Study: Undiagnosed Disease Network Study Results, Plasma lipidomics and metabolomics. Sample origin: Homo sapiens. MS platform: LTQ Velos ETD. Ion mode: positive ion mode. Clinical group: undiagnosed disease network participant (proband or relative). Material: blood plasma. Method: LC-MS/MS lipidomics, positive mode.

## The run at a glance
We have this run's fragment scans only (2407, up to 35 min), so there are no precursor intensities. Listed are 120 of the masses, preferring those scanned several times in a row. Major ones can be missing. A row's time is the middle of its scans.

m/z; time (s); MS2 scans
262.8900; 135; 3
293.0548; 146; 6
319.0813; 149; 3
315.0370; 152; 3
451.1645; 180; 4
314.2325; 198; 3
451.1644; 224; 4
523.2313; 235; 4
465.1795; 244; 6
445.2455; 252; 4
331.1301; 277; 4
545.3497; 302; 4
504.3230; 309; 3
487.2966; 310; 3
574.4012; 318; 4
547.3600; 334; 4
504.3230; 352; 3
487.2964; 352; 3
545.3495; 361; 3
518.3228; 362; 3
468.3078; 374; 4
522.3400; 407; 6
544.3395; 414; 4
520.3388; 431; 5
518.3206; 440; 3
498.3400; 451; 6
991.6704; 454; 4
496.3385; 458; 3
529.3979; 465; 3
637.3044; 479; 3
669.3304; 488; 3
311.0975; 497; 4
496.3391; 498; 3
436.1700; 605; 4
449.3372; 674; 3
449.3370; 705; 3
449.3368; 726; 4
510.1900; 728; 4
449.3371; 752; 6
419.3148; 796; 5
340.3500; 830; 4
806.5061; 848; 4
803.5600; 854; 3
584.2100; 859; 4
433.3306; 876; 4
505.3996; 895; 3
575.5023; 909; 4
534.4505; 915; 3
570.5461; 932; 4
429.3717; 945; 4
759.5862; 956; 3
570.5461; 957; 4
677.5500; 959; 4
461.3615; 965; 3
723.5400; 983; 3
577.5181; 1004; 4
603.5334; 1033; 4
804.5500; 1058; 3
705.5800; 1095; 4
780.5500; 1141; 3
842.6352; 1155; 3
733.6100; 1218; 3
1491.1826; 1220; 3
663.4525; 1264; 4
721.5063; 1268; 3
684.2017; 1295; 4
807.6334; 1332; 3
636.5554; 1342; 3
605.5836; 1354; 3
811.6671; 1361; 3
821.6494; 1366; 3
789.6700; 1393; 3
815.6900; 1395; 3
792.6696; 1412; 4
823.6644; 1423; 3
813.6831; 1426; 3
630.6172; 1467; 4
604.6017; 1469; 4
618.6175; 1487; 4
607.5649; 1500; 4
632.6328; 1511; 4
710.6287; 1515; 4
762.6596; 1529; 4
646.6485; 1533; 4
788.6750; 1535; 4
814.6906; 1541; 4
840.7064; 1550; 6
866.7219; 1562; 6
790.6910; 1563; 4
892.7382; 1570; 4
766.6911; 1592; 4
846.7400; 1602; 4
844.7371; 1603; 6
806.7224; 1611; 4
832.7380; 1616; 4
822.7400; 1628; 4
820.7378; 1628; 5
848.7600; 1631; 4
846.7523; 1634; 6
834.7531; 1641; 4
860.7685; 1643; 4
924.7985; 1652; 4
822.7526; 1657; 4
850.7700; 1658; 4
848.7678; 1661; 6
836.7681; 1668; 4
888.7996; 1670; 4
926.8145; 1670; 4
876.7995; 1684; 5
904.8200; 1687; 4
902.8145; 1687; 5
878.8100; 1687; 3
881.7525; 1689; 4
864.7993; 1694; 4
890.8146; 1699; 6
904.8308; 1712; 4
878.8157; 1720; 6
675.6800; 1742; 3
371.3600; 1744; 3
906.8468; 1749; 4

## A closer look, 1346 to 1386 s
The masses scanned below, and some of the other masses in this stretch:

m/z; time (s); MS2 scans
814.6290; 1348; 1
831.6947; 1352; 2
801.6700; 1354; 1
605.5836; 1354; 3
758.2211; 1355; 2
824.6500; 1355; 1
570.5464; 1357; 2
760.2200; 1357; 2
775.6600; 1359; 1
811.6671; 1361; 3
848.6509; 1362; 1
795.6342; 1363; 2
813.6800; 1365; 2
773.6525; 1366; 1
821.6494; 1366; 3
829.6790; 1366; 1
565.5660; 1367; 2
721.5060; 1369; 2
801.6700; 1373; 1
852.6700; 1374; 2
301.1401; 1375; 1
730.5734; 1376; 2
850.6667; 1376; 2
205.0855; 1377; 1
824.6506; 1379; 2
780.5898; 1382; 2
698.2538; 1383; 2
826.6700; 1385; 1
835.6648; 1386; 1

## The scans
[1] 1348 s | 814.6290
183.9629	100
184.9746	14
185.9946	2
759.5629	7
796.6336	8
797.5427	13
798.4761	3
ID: Ion formula C46H89NO8P+; adduct and structure open. A better scan would help confirm this.

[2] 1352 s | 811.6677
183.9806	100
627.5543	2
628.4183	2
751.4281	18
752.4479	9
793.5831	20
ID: Best ion formula, uncertain: C47H92N2O6P+. A better scan would help confirm this.

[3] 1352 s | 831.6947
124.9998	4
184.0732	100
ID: Ion C47H96N2O7P+, likely [M+H]+ of C47H95N2O7P; structure open.
Annotated peaks:
- m/z 184.0732 C5H15NO4P+
- m/z 124.9998 C2H6O4P+

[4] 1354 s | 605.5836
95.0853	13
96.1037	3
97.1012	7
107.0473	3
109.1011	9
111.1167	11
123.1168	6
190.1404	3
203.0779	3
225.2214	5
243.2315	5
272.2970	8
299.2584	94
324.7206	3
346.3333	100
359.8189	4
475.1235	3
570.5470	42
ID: Losses from the precursor: H2O + NH3 to 570.5470. By mass alone: 123.1168 C9H15+, 111.1167 C8H15+, 109.1011 C8H13+, 97.1012 C7H13+, 95.0853 C7H11+. No confident formula. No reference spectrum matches.

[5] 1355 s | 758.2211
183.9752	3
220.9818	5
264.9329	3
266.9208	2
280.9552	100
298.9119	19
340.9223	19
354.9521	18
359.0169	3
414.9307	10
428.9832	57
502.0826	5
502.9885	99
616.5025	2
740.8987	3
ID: Reads as siloxane background ion. A better scan would help confirm this.

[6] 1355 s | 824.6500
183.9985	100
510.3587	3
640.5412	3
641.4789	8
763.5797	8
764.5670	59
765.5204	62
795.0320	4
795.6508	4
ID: Best ion formula, uncertain: C48H91NO7P+. A better scan would help confirm this.

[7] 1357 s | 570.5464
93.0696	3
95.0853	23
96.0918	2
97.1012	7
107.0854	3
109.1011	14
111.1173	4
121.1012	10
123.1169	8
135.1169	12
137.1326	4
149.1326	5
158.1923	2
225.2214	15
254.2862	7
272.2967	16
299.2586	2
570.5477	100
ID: By mass alone: 149.1326 C11H17+, 137.1326 C10H17+, 135.1169 C10H15+, 123.1169 C9H15+, 121.1012 C9H13+, 111.1173 C8H15+, 109.1011 C8H13+, 107.0854 C8H11+, 97.1012 C7H13+, 95.0853 C7H11+, 93.0696 C7H9+. No confident formula. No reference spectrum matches.

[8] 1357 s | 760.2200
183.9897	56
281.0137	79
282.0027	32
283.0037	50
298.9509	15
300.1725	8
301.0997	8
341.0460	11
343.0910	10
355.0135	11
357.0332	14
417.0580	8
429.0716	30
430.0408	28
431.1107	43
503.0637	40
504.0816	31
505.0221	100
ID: Reads as siloxane background ion. A better scan would help confirm this.

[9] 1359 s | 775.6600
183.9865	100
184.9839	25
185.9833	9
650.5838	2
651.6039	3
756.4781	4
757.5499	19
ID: Best ion formula, uncertain: C44H90N2O6P+. What was isolated is the M+2 isotope of that ion.

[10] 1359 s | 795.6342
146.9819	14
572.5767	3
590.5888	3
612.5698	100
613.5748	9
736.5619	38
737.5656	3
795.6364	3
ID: Ion C44H89N2NaO6P+, likely [M+Na]+ of C44H89N2O6P; structure open. Class: Sphingolipids.
Annotated peaks:
- m/z 795.6364 C44H89N2NaO6P+ (precursor)
- m/z 736.5619 C41H80NNaO6P+ (C3H9N lost)
- m/z 146.9819 C2H5NaO4P+

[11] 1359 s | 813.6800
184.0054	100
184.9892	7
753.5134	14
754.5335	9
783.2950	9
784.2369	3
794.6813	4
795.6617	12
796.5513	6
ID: Best ion formula, uncertain: C47H94N2O6P+. A better scan would help confirm this. Some main peaks are unassigned, so the spectrum may be mixed.

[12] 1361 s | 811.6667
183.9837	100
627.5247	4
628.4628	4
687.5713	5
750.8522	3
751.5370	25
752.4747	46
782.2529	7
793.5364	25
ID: Ion formula C47H92N2O6P+; adduct and structure open. A better scan would help confirm this. Some main peaks are unassigned, so the spectrum may be mixed.

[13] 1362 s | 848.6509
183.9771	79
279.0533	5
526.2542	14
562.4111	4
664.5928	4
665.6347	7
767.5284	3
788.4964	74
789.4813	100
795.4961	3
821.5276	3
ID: Best ion formula, uncertain: C50H91NO7P+. A better scan would help confirm this. Some main peaks are unassigned, so the spectrum may be mixed.

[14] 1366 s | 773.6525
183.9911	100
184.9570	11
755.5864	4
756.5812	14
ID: Appears at about the same time as scan 10, and the two masses fit one molecule, C44H89N2O6P, as [M+Na]+ there and [M+H]+ here. Probably SM 39:1;O2, C44H89N2O6P, as [M+H]+. A better scan would help confirm this.
Annotated peaks:
- m/z 183.9911 C7H5O4P+•

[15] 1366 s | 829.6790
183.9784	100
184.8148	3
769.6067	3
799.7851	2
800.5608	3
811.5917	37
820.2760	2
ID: Best ion formula, uncertain: C47H94N2O7P+. A better scan would help confirm this.

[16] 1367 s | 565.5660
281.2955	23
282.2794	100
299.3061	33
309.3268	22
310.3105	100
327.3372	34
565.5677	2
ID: Likely N-[2-(hexadecanoylamino)ethyl]octadecanamide, CCCCCCCCCCCCCCCCCC(=O)NCCNC(=O)CCCCCCCCCCCCCCC or a close isomer (C36H72N2O2, [M+H]+). Class: Fatty Acyls.
Annotated peaks:
- m/z 565.5677 C36H73N2O2+ (precursor)
- m/z 327.3372 C20H43N2O+
- m/z 310.3105 C20H40NO+
- m/z 309.3268 C20H41N2+
- m/z 299.3061 C18H39N2O+
- m/z 282.2794 C18H36NO+
- m/z 281.2955 C18H37N2+

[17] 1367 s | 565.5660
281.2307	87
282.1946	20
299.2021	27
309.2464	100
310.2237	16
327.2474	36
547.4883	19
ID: Ion formula C36H73N2O2+; adduct and structure open. A better scan would help confirm this. Some main peaks are unassigned, so the spectrum may be mixed.

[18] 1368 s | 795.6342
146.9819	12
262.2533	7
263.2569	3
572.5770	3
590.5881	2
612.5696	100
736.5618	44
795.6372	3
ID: Appears at about the same time as scan 14, and together they fit one molecule, C44H89N2O6P, as [M+H]+ there and [M+Na]+ here. That would make the ion C44H89N2NaO6P+.
Annotated peaks:
- m/z 795.6372 C44H89N2NaO6P+ (precursor)
- m/z 736.5618 C41H80NNaO6P+ (C3H9N lost)
- m/z 262.2533 C18H32N+
- m/z 146.9819 C2H5NaO4P+

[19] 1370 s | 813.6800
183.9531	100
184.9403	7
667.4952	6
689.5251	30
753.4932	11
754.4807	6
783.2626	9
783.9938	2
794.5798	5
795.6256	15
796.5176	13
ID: Best ion formula, uncertain: C47H94N2O6P+. A better scan would help confirm this. Some main peaks are unassigned, so the spectrum may be mixed.

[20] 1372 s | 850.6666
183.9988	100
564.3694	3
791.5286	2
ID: Ion formula C50H93NO7P+; adduct and structure open. A better scan would help confirm this.

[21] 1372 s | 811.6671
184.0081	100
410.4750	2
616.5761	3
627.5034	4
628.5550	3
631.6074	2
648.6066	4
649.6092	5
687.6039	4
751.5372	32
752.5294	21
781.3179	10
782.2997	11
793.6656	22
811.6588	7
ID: Ion C47H92N2O6P+, likely [M+H]+ of C47H91N2O6P; structure open. A better scan would help confirm this.

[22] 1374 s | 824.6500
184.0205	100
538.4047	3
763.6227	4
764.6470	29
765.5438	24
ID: Best ion formula, uncertain: C48H91NO7P+. A better scan would help confirm this. Some main peaks are unassigned, so the spectrum may be mixed.

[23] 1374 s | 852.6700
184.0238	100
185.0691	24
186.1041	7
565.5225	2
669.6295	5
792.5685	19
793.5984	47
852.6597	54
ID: Best ion formula, uncertain: C50H93NO7P+. What was isolated is the M+2 isotope of that ion.

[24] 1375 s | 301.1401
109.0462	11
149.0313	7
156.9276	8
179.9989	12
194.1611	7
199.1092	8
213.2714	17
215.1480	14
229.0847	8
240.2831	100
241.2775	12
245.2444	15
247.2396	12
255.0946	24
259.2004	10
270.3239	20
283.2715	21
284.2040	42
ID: Ion formula C16H22NaO4+; adduct and structure open. This ion alone may not settle the call.

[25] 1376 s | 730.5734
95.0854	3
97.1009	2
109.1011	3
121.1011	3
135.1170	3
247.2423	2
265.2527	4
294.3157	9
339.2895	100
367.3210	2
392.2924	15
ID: Ion formula C41H81NO7P+; adduct and structure open.
Annotated peaks:
- m/z 392.2924 C20H43NO4P+
- m/z 339.2895 C21H39O3+
- m/z 294.3157 C20H40N+

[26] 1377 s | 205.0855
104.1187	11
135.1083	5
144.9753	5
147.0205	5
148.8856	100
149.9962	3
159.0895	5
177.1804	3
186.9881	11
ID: Best ion formula, uncertain: C12H13O3+. A better scan would help confirm this. Some main peaks are unassigned, so the spectrum may be mixed.

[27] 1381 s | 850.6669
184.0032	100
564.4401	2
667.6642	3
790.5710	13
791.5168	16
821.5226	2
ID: Probably PC 42:3, C50H94NO8P, as [M+H-H2O]+.

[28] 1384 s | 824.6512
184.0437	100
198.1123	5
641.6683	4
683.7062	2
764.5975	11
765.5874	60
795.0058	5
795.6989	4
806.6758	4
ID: Tentatively the lipid PC O-40:4 (C48H90NO7P, [M+H]+).
Annotated peaks:
- m/z 764.5975 C45H83NO6P+ (C3H8O lost)
- m/z 198.1123 C10H16NO3+

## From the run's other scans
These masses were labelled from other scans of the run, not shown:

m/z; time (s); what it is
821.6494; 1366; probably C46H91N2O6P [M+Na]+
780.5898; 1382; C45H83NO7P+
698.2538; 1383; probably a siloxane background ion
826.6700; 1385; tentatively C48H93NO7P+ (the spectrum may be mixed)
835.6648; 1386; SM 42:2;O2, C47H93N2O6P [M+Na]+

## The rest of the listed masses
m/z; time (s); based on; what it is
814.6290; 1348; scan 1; probably C46H89NO8P+
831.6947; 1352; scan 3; probably C47H95N2O7P [M+H]+
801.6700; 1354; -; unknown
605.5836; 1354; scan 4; unknown
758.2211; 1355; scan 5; probably a siloxane background ion
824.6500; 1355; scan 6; tentatively C48H91NO7P+
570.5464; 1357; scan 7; unknown
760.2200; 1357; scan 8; probably a siloxane background ion
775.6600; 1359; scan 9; perhaps an isotope peak of C44H90N2O6P+
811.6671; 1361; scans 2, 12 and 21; probably C47H91N2O6P [M+H]+
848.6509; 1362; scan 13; tentatively C50H91NO7P+ (the spectrum may be mixed)
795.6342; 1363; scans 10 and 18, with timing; probably [M+Na]+ of the molecule that gives 773.6525 (likely SM 39:1;O2)
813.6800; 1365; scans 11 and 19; tentatively C47H94N2O6P+ (the spectrum may be mixed)
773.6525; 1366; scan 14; likely SM 39:1;O2, C44H89N2O6P [M+H]+
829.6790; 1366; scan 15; tentatively C47H94N2O7P+
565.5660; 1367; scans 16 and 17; likely N-[2-(hexadecanoylamino)ethyl]octadecanamide or an isomer, C36H72N2O2 [M+H]+, usually a lab contaminant
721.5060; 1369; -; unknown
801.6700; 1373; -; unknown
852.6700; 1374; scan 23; perhaps an isotope peak of C50H93NO7P+
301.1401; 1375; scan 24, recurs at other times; probably C16H22NaO4+ (perhaps background, or a peak's tail)
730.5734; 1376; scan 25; C41H81NO7P+
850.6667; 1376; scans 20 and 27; likely PC 42:3, C50H94NO8P [M+H-H2O]+
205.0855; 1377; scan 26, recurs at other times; tentatively C12H13O3+ (the spectrum may be mixed) (perhaps background, or a peak's tail)
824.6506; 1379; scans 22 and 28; tentatively PC O-40:4, C48H90NO7P [M+H]+

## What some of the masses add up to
- At 1366 s, 2 masses probably come from one molecule, likely SM 39:1;O2 (C44H89N2O6P): 773.6525 [M+H]+ and 795.6342 [M+Na]+.